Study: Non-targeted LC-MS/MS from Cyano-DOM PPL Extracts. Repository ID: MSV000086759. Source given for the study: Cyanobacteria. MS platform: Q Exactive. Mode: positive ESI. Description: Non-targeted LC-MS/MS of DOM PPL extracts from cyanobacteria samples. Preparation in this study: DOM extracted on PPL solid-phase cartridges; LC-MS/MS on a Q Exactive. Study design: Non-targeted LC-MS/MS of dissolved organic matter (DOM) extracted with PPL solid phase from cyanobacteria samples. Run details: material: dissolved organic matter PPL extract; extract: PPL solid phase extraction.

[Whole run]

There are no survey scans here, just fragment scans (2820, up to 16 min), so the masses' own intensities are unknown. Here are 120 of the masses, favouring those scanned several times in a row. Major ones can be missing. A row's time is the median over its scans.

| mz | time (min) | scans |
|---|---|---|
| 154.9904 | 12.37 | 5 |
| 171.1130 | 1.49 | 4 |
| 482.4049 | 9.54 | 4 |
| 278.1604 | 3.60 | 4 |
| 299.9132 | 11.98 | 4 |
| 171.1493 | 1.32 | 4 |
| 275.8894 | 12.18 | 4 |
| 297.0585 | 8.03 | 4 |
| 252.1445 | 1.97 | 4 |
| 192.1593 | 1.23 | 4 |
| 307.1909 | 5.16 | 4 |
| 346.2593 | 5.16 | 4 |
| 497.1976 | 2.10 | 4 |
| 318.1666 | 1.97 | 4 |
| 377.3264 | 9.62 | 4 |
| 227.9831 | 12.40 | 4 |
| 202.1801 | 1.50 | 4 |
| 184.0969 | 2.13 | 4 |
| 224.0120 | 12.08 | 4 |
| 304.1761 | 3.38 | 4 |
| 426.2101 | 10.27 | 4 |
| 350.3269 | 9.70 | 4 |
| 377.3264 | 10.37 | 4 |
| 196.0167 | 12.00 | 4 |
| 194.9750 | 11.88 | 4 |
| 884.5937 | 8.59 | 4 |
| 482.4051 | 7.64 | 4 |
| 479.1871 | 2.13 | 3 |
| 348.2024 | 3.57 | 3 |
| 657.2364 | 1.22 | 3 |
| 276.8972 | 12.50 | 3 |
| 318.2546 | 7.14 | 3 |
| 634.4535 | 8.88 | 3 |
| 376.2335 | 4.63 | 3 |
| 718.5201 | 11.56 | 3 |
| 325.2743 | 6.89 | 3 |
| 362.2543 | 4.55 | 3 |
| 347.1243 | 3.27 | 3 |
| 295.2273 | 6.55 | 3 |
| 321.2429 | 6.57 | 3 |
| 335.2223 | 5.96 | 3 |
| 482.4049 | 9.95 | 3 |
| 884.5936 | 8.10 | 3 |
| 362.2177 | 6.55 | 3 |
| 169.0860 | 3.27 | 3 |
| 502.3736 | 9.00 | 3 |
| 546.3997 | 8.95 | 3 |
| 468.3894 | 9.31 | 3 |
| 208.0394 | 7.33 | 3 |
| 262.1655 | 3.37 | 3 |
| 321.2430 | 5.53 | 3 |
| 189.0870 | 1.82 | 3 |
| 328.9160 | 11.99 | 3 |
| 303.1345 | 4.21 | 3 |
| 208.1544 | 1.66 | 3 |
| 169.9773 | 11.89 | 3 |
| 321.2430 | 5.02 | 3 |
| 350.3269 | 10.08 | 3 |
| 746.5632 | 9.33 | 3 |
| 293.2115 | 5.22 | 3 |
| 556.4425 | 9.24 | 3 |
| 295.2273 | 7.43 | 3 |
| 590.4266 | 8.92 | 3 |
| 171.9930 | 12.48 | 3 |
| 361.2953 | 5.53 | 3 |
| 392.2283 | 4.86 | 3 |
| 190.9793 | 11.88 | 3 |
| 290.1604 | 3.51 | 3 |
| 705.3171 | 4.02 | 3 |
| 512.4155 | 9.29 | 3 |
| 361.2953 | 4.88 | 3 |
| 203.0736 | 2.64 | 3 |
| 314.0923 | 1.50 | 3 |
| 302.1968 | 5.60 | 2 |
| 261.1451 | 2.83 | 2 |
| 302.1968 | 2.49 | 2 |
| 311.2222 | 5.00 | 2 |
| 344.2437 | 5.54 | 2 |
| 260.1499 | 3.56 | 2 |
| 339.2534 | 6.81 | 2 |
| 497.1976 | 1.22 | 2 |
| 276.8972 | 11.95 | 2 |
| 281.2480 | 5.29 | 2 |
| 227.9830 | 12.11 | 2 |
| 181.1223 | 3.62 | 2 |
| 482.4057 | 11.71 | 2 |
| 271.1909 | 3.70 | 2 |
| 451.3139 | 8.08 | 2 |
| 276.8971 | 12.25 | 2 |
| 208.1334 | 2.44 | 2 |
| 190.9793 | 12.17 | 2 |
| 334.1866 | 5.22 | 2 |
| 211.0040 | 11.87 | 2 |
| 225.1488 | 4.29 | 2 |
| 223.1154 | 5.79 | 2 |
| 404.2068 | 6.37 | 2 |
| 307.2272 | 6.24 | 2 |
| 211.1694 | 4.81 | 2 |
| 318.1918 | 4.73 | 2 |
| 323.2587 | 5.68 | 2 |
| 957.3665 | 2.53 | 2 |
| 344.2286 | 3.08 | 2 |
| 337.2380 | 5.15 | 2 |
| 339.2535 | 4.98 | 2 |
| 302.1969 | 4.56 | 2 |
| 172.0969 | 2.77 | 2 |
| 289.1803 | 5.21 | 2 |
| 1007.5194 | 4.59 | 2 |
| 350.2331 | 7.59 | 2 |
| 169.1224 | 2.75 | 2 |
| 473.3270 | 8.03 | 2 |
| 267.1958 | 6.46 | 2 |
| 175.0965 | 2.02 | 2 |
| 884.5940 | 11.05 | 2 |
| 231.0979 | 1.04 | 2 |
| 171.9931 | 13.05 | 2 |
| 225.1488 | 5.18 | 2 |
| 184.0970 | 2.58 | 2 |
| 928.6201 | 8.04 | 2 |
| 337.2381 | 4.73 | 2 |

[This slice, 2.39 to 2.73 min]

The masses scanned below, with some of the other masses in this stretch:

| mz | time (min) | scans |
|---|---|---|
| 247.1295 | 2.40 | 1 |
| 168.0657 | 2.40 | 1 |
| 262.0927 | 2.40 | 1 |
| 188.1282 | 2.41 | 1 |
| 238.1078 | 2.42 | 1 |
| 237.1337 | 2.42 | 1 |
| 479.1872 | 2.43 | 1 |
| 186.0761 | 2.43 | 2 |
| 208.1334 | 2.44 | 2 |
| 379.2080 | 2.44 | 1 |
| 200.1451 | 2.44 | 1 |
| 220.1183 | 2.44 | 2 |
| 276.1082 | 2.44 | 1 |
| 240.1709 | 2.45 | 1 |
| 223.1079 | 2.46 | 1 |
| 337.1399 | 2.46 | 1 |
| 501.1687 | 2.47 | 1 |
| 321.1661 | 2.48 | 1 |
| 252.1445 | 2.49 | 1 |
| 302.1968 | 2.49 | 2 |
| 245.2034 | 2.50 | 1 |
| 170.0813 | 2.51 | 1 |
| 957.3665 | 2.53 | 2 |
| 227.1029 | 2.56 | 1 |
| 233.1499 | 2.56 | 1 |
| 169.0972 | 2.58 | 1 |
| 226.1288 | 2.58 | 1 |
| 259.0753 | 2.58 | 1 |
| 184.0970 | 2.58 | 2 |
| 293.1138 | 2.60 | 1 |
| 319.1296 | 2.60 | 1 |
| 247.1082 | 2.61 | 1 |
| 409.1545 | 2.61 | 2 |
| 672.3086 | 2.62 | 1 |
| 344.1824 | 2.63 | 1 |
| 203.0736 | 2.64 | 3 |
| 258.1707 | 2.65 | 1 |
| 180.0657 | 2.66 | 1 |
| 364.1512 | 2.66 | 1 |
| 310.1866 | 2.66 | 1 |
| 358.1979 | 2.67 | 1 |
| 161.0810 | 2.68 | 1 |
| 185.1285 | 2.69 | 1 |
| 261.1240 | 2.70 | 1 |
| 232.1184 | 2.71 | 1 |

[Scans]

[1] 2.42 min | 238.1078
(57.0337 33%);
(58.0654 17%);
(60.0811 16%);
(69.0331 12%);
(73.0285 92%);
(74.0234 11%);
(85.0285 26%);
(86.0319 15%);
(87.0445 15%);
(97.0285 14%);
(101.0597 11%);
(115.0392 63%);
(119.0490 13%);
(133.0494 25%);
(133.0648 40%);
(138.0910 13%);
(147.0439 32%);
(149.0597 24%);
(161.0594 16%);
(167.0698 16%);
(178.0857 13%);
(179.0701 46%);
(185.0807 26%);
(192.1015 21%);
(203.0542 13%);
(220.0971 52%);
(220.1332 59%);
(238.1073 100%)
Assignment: Ion formula C12H16NO4+; adduct and structure open.
Peak assignments:
- 238.1073 C12H16NO4+ precursor
- 220.0971 C12H14NO3+ (loss of H2O)
- 192.1015 C11H14NO2+ (loss of CH2O2)
- 185.0807 C9H13O4+ (loss of C3H3N)
- 179.0701 C10H11O3+ (loss of C2H5NO)
- 178.0857 C10H12NO2+ (loss of C2H4O2)
- 167.0698 C9H11O3+ (loss of C3H5NO)
- 161.0594 C10H9O2+ (loss of C2H7NO2)
- 149.0597 C9H9O2+ (loss of C3H7NO2)
- 147.0439 C9H7O2+ (loss of C3H9NO2)
- 138.0910 C8H12NO+
- 133.0648 C9H9O+
- 133.0494 C5H9O4+
- 119.0490 C8H7O+
- 115.0392 C5H7O3+
- 101.0597 C5H9O2+
- 97.0285 C5H5O2+
- 87.0445 C4H7O2+
- 85.0285 C4H5O2+
- 74.0234 C2H4NO2+
- 73.0285 C3H5O2+
- 69.0331 C4H5O+
- 60.0811 C3H10N+
- 58.0654 C3H8N+
- 57.0337 C3H5O+

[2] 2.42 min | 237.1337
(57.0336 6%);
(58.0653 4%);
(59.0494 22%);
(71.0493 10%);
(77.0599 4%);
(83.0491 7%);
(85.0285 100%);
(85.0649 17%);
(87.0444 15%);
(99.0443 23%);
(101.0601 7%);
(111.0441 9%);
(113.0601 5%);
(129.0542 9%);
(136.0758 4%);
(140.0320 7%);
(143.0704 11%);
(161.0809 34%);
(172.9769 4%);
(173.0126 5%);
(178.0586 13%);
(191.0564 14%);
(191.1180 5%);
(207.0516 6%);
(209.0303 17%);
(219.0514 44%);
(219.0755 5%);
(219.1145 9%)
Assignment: C10H21O6+; most likely C10H20O6 as [M+H]+. No structure assigned. Likely class: Organooxygen compounds.
Peak assignments:
- 161.0809 C7H13O4+ (loss of C3H8O2)
- 143.0704 C7H11O3+
- 129.0542 C6H9O3+
- 113.0601 C6H9O2+
- 111.0441 C6H7O2+
- 101.0601 C5H9O2+
- 99.0443 C5H7O2+
- 87.0444 C4H7O2+
- 85.0649 C5H9O+
- 85.0285 C4H5O2+
- 83.0491 C5H7O+
- 77.0599 C3H9O2+
- 71.0493 C4H7O+
- 59.0494 C3H7O+
- 57.0336 C3H5O+

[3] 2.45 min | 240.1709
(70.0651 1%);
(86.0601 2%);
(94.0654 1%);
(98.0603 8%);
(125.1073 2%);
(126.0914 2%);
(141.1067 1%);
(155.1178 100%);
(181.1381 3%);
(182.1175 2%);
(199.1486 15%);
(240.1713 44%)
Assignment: C12H22N3O2+; most likely C12H21N3O2 as [M+H]+. No structure assigned.
Peak assignments:
- 240.1713 C12H22N3O2+ precursor
- 155.1178 C8H15N2O+ (loss of C4H7NO)
- 98.0603 C5H8NO+

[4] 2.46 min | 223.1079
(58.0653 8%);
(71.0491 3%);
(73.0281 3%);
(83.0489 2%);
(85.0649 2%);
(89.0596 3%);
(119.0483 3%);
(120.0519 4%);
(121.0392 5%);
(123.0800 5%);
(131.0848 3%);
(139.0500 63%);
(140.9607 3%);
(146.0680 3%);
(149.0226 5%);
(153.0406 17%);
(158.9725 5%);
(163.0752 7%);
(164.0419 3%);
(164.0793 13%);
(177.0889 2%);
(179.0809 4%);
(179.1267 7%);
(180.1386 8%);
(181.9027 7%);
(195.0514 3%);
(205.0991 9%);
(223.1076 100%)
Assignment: C11H15N2O3+; most likely C11H14N2O3 as [M+H]+. No structure assigned.
Peak assignments:
- 223.1076 C11H15N2O3+ precursor
- 179.0809 C9H11N2O2+ (loss of C2H4O)
- 163.0752 C10H11O2+ (loss of CH4N2O)
- 149.0226 C8H5O3+ (loss of C3H10N2)
- 139.0500 C6H7N2O2+ (loss of C5H8O)
- 131.0848 C10H11+ (loss of CH4N2O3)
- 123.0800 C8H11O+
- 121.0392 C6H5N2O+
- 119.0483 C8H7O+
- 73.0281 C3H5O2+
- 71.0491 C4H7O+
- 58.0653 C3H8N+

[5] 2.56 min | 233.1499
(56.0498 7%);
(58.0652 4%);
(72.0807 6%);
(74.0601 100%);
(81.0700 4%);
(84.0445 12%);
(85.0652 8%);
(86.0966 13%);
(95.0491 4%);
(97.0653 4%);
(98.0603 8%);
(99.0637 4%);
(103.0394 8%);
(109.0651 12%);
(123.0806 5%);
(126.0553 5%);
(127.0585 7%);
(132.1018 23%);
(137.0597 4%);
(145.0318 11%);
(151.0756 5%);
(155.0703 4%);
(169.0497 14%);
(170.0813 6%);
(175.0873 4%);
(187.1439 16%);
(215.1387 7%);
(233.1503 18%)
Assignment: C10H21N2O4+; most likely C10H20N2O4 as [M+H]+. No structure assigned. Likely class: Carboxylic acids and derivatives.
Peak assignments:
- 233.1503 C10H21N2O4+ precursor
- 215.1387 C10H19N2O3+ (loss of H2O)
- 187.1439 C9H19N2O2+ (loss of CH2O2)
- 170.0813 C8H12NO3+
- 155.0703 C8H11O3+
- 151.0756 C9H11O2+
- 137.0597 C8H9O2+
- 132.1018 C6H14NO2+
- 126.0553 C6H8NO2+
- 123.0806 C8H11O+
- 109.0651 C7H9O+
- 103.0394 C4H7O3+
- 98.0603 C5H8NO+
- 95.0491 C6H7O+
- 86.0966 C5H12N+
- 85.0652 C5H9O+
- 84.0445 C4H6NO+
- 81.0700 C6H9+
- 74.0601 C3H8NO+
- 72.0807 C4H10N+
- 56.0498 C3H6N+
Chance of each structure for C10H20N2O4 [M+H]+:
- Threonylleucine, CC(C)CC(NC(=O)C(N)C(C)O)C(=O)O, p=0.07
- Thr-Ile, CCC(C)C(NC(=O)C(N)C(C)O)C(=O)O, p=0.06
- not listed, p=0.87

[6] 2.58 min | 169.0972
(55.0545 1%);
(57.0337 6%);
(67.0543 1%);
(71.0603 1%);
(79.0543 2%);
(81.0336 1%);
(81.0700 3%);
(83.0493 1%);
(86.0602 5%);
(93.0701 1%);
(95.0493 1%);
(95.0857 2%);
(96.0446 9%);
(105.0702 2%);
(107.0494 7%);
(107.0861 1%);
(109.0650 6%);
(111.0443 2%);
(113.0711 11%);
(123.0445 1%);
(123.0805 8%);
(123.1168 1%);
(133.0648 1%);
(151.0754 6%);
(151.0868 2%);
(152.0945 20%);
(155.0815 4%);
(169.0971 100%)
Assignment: Ion formula C8H13N2O2+; adduct and structure open.
Peak assignments:
- 169.0971 C8H13N2O2+ precursor
- 155.0815 C7H11N2O2+ (loss of CH2)
- 152.0945 C8H12N2O+•
- 151.0868 C8H11N2O+ (loss of H2O)
- 123.0445 C7H7O2+ (loss of CH6N2)
- 113.0711 C5H9N2O+ (loss of C3H4O)
- 111.0443 C6H7O2+ (loss of C2H6N2)
- 109.0650 C7H9O+ (loss of CH4N2O)
- 107.0494 C7H7O+ (loss of CH6N2O)
- 96.0446 C5H6NO+ (loss of C3H7NO)
- 95.0857 C7H11+ (loss of CH2N2O2)
- 86.0602 C4H8NO+ (loss of C4H5NO)
- 83.0493 C5H7O+ (loss of C3H6N2O)
- 81.0700 C6H9+ (loss of C2H4N2O2)
- 79.0543 C6H7+ (loss of C2H6N2O2)
- 57.0337 C3H5O+

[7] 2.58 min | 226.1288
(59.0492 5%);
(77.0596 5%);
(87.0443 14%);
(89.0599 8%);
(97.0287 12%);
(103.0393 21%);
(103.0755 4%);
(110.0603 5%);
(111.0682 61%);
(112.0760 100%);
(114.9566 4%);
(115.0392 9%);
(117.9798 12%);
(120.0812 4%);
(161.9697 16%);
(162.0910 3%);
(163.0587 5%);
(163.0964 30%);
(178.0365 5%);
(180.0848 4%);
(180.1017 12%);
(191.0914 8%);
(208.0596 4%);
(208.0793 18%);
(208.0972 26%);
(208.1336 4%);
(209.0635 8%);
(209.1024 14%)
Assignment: Ion formula C8H20NO6+; adduct and structure open.
Peak assignments:
- 209.1024 C8H17O6+ (loss of NH3)
- 191.0914 C8H15O5+ (loss of H2O + NH3)
- 163.0964 C7H15O4+ (loss of CH5NO2)
- 115.0392 C5H7O3+
- 103.0393 C4H7O3+
- 97.0287 C5H5O2+
- 89.0599 C4H9O2+
- 87.0443 C4H7O2+
- 77.0596 C3H9O2+
- 59.0492 C3H7O+

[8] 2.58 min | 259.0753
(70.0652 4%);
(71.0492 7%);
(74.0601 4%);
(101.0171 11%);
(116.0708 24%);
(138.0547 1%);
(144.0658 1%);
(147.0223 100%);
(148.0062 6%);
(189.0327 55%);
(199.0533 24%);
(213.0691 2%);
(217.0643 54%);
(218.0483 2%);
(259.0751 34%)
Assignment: C10H15N2O4S+; most likely C10H14N2O4S as [M+H]+. No structure assigned. Likely class: Carboxylic acids and derivatives.
Peak assignments:
- 259.0751 C10H15N2O4S+ precursor
- 217.0643 C8H13N2O3S+ (loss of C2H2O)
- 199.0533 C8H11N2O2S+ (loss of C2H4O2)
- 189.0327 C6H9N2O3S+ (loss of C4H6O)
- 148.0062 C4H6NO3S+
- 147.0223 C4H7N2O2S+
- 116.0708 C5H10NO2+
- 101.0171 C3H5N2S+
- 74.0601 C3H8NO+
- 71.0492 C4H7O+

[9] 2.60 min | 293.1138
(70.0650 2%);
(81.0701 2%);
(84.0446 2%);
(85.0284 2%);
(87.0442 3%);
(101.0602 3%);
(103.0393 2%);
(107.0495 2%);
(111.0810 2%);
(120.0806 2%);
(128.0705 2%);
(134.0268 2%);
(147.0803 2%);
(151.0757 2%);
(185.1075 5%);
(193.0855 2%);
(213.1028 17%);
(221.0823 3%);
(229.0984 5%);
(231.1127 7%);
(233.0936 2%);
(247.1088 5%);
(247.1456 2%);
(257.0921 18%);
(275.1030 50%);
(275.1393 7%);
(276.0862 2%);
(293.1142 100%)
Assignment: Ion formula C14H17N2O5+; adduct and structure open.
Peak assignments:
- 293.1142 C14H17N2O5+ precursor
- 275.1030 C14H15N2O4+ (loss of H2O)
- 257.0921 C14H13N2O3+ (loss of 2 H2O)
- 247.1088 C13H15N2O3+ (loss of CH2O2)
- 231.1127 C13H15N2O2+ (loss of CH2O3)
- 213.1028 C13H13N2O+ (loss of CH4O4)
- 193.0855 C11H13O3+
- 185.1075 C12H13N2+
- 128.0705 C6H10NO2+
- 111.0810 C7H11O+
- 101.0602 C5H9O2+
- 87.0442 C4H7O2+
Chance of each structure for C14H16N2O5 [M+H]+:
- O=C(O)C1C=CCC2=NC3C(C(=O)O)C=CCC3(O)NC21, p=0.18
- CC1=CC(O)(c2ccc[n+]([O-])c2C)C(C(=O)O)=C(C)N1O, p=0.04
- not listed, p=0.78

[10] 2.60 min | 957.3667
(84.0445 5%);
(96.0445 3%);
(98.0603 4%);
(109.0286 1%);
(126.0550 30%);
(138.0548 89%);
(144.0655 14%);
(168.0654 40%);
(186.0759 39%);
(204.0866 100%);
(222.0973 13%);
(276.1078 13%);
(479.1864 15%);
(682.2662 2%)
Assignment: Ion formula C38H61N4O24+; adduct and structure open. Likely class: Organooxygen compounds.
Peak assignments:
- 276.1078 C11H18NO7+
- 222.0973 C8H16NO6+
- 204.0866 C8H14NO5+
- 186.0759 C8H12NO4+
- 168.0654 C8H10NO3+
- 144.0655 C6H10NO3+
- 138.0548 C7H8NO2+
- 126.0550 C6H8NO2+
- 84.0445 C4H6NO+
Chance of each structure:
- CC(=O)NC1C(OC2C(CO)OC(OC3C(CO)OC(OC4C5COC(O5)C(NC(C)=O)C4OC(C)C(=O)O)C(NC(C)=O)C3O)C(NC(C)=O)C2OC(C)C(=O)O)OC(CO)C(O)C1O as [M+H]+, p=0.27
- opyranose, CC(=O)NC1C(OC2C(CO)OC(OC3C(CO)OC(OC4C(CO)OC(O)C(NC(C)=O)C4OC(C)C(=O)O)C(NC(C)=O)C3O)C(NC(C)=O)C2OC(C)C(=O)O)OC(CO)C(O)C1O as [M+H-H2O]+, p=0.11
- CC(=O)NC1C(O)OC(CO)C(OC2OC(CO)C(OC3OC(CO)C(OC4OC(CO)C(O)C(OC(C)C(=O)O)C4NC(C)=O)C(O)C3NC(C)=O)C(OC(C)C(=O)O)C2NC(C)=O)C1O as [M+H-H2O]+, p=0.08
- not listed, p=0.54

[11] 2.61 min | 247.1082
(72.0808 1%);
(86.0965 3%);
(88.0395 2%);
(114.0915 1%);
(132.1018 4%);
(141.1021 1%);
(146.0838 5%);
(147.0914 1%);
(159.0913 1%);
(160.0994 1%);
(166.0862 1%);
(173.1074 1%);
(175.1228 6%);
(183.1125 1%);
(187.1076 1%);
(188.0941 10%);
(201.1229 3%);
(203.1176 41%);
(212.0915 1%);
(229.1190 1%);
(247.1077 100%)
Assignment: C13H15N2O3+; most likely C13H14N2O3 as [M+H]+. No structure assigned.
Peak assignments:
- 247.1077 C13H15N2O3+ precursor
- 203.1176 C12H15N2O+ (loss of CO2)
- 188.0941 C11H12N2O+•
- 175.1228 C11H15N2+ (loss of C2O3)
- 146.0838 C9H10N2+•
- 88.0395 C3H6NO2+
Chance of each structure for C13H14N2O3 [M+H]+:
- CCC1(O)C(=O)OCc2cn3cc(C)nc3cc21 (in silico), p=0.19
- not listed, p=0.81

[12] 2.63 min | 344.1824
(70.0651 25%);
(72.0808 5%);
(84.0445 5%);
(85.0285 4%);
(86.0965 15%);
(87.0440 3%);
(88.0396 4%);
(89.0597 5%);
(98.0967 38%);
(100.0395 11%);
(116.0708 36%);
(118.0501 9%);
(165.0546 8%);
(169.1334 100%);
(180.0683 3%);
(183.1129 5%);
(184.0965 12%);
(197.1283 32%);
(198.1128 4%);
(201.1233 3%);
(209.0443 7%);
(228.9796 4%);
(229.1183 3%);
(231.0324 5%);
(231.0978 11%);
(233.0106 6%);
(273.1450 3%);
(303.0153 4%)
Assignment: C15H26N3O6+; most likely C15H25N3O6 as [M+H]+. No structure assigned.
Peak assignments:
- 231.0978 C9H15N2O5+
- 198.1128 C10H16NO3+
- 197.1283 C10H17N2O2+
- 184.0965 C9H14NO3+
- 183.1129 C9H15N2O2+
- 169.1334 C9H17N2O+
- 165.0546 C9H9O3+
- 118.0501 C4H8NO3+
- 116.0708 C5H10NO2+
- 100.0395 C4H6NO2+
- 98.0967 C6H12N+
- 89.0597 C4H9O2+
- 88.0396 C3H6NO2+
- 86.0965 C5H12N+
- 85.0285 C4H5O2+
- 84.0445 C4H6NO+
- 72.0808 C4H10N+
- 70.0651 C4H8N+

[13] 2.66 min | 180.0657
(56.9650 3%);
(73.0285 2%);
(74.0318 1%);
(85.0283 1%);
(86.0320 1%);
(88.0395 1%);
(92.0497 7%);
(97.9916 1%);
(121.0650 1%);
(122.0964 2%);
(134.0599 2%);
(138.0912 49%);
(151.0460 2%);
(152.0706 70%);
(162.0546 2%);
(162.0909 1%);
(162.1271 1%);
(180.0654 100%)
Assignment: C9H10NO3+; most likely C9H9NO3 as [M+H]+. No structure assigned.
Peak assignments:
- 180.0654 C9H10NO3+ precursor
- 152.0706 C8H10NO2+ (loss of CO)
- 92.0497 C6H6N+ (loss of C3H4O3)

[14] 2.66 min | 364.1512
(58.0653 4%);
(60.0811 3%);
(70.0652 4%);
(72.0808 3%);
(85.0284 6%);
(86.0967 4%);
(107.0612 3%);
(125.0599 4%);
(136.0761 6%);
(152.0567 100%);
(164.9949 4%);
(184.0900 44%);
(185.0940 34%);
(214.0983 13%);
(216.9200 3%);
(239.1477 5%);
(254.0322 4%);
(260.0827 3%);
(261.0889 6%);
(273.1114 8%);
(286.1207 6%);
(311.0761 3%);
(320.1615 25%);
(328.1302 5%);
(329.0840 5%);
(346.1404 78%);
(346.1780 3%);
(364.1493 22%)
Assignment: Mass differences fit H2O to 346.1404, CO2 to 320.1615. By mass alone: 136.0761 C8H10NO+, 85.0284 C4H5O2+.

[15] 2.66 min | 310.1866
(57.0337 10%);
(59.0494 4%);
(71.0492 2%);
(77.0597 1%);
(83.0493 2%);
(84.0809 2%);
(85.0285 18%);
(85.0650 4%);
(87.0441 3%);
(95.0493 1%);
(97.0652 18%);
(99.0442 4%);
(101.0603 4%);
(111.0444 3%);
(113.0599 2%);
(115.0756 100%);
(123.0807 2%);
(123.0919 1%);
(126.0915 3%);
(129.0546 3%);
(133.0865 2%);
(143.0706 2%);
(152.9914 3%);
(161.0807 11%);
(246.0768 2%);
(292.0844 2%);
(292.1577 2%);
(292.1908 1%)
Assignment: C13H28NO7+; most likely C13H24O7 as [M+NH4]+. No structure assigned.
Peak assignments:
- 161.0807 C7H13O4+
- 115.0756 C6H11O2+
- 99.0442 C5H7O2+
- 97.0652 C6H9O+
- 85.0285 C4H5O2+
- 57.0337 C3H5O+
Chance of each structure for C13H24O7 [M+NH4]+:
- COC1CC(OC2C(O)CC(O)OC2C)OC(C)C1O, p=0.08
- COC1C(O)C(C)OC(OC2CCC(O)C(C)O2)C1O (in silico), p=0.06
- COC1OC(C)C(O)C(OC2CCC(O)C(C)O2)C1O, p=0.05
- COC1C(O)OC(C)C(O)C1OC1CCC(O)C(C)O1 (in silico), p=0.03
- not listed, p=0.78

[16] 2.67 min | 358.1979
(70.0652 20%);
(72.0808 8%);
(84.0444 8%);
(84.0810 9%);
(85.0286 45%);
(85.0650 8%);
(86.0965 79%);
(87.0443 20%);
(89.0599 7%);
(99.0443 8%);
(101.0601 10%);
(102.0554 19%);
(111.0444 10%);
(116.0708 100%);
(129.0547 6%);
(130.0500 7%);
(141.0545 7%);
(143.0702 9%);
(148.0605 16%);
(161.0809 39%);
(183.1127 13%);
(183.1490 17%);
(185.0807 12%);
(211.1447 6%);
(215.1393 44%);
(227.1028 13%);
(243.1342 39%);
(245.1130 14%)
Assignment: C16H28N3O6+; most likely C16H27N3O6 as [M+H]+. No structure assigned.
Peak assignments:
- 245.1130 C10H17N2O5+
- 243.1342 C11H19N2O4+
- 227.1028 C10H15N2O4+
- 215.1393 C10H19N2O3+
- 211.1447 C11H19N2O2+
- 185.0807 C9H13O4+
- 183.1490 C10H19N2O+
- 183.1127 C9H15N2O2+
- 161.0809 C7H13O4+
- 148.0605 C5H10NO4+
- 143.0702 C7H11O3+
- 141.0545 C7H9O3+
- 130.0500 C5H8NO3+
- 129.0547 C6H9O3+
- 116.0708 C5H10NO2+
- 111.0444 C6H7O2+
- 102.0554 C4H8NO2+
- 101.0601 C5H9O2+
- 99.0443 C5H7O2+
- 89.0599 C4H9O2+
- 87.0443 C4H7O2+
- 86.0965 C5H12N+
- 85.0650 C5H9O+
- 85.0286 C4H5O2+
- 84.0810 C5H10N+
- 84.0444 C4H6NO+
- 72.0808 C4H10N+
- 70.0652 C4H8N+

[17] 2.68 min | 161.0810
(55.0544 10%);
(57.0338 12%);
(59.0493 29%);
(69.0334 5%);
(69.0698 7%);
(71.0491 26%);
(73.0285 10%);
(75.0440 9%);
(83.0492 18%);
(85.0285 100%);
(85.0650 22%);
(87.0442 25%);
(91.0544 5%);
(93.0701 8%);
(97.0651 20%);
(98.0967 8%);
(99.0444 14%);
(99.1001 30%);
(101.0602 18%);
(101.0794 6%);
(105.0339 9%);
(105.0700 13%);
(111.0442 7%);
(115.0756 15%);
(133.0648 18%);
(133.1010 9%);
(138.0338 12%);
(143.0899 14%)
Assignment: Ion formula C7H13O4+; adduct and structure open.
Peak assignments:
- 115.0756 C6H11O2+ (loss of CH2O2)
- 111.0442 C6H7O2+
- 101.0602 C5H9O2+ (loss of C2H4O2)
- 99.0444 C5H7O2+ (loss of C2H6O2)
- 97.0651 C6H9O+ (loss of CH2O2 + H2O)
- 87.0442 C4H7O2+ (loss of C3H6O2)
- 85.0650 C5H9O+ (loss of C2H4O3)
- 85.0285 C4H5O2+ (loss of C3H8O2)
- 83.0492 C5H7O+ (loss of C2H6O3)
- 75.0440 C3H7O2+ (loss of C4H6O2)
- 73.0285 C3H5O2+ (loss of C4H8O2)
- 71.0491 C4H7O+ (loss of C3H6O3)
- 69.0698 C5H9+ (loss of C2H4O4)
- 69.0334 C4H5O+ (loss of C3H8O3)
- 59.0493 C3H7O+
- 57.0338 C3H5O+
- 55.0544 C4H7+

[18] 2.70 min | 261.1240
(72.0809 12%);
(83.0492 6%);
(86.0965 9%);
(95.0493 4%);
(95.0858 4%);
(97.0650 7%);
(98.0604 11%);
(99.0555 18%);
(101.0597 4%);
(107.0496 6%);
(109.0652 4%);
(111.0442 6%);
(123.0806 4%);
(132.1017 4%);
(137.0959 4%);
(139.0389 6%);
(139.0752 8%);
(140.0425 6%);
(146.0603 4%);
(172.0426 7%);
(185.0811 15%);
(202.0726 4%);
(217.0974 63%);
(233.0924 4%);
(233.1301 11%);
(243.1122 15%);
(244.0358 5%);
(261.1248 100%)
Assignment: Ion formula C14H17N2O3+; adduct and structure open.
Peak assignments:
- 261.1248 C14H17N2O3+ precursor
- 243.1122 C14H15N2O2+ (loss of H2O)
- 233.0924 C12H13N2O3+ (loss of C2H4)
- 217.0974 C12H13N2O2+ (loss of C2H4O)
- 146.0603 C9H8NO+
- 139.0752 C8H11O2+
- 139.0389 C7H7O3+
- 137.0959 C9H13O+
- 123.0806 C8H11O+
- 111.0442 C6H7O2+
- 109.0652 C7H9O+
- 107.0496 C7H7O+
- 99.0555 C4H7N2O+
- 98.0604 C5H8NO+
- 97.0650 C6H9O+
- 95.0858 C7H11+
- 95.0493 C6H7O+
- 86.0965 C5H12N+
- 83.0492 C5H7O+
- 72.0809 C4H10N+

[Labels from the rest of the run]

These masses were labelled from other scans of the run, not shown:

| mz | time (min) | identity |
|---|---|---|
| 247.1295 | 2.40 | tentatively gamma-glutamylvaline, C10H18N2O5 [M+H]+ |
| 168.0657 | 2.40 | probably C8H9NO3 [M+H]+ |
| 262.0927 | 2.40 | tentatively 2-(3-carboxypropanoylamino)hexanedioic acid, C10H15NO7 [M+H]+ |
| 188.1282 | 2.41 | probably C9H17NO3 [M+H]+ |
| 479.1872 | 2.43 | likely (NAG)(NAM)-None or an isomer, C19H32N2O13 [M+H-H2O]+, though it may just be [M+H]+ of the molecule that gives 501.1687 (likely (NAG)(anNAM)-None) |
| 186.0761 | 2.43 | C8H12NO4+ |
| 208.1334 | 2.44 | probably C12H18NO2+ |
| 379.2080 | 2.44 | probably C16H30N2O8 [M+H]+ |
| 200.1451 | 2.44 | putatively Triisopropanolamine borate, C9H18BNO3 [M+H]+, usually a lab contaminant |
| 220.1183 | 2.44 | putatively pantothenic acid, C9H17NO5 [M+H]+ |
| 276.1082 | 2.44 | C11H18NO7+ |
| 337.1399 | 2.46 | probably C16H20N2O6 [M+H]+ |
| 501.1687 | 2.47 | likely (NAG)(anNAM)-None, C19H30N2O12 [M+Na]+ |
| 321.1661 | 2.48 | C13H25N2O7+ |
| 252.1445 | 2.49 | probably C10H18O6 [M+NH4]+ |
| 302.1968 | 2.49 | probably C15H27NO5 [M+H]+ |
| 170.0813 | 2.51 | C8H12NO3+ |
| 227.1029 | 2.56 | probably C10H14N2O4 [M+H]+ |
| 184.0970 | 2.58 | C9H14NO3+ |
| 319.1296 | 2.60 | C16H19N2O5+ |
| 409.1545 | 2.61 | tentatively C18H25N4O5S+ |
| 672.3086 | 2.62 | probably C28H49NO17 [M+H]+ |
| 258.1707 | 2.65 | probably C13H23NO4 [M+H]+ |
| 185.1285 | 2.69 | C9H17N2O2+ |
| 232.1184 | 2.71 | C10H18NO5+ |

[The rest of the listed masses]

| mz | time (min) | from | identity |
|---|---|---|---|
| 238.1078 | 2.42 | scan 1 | C12H16NO4+ |
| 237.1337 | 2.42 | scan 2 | probably C10H20O6 [M+H]+ |
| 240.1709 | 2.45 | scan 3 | probably C12H21N3O2 [M+H]+ |
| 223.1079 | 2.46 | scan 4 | probably C11H14N2O3 [M+H]+ |
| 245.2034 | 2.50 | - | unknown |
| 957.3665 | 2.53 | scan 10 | C38H61N4O24+ |
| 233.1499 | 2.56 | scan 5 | probably C10H20N2O4 [M+H]+ |
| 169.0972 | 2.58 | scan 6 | C8H13N2O2+ |
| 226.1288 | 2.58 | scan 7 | C8H20NO6+ |
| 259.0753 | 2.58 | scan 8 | probably C10H14N2O4S [M+H]+ |
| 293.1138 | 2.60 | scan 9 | C14H17N2O5+ |
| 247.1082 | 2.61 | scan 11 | probably C13H14N2O3 [M+H]+ |
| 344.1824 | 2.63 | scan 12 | probably C15H25N3O6 [M+H]+ |
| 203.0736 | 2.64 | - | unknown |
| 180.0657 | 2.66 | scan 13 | probably C9H9NO3 [M+H]+ |
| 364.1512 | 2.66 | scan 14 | unknown |
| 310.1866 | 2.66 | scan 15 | probably C13H24O7 [M+NH4]+ |
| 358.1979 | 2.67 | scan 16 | probably C16H27N3O6 [M+H]+ |
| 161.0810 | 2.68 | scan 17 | C7H13O4+ |
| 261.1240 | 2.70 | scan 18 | C14H17N2O3+ |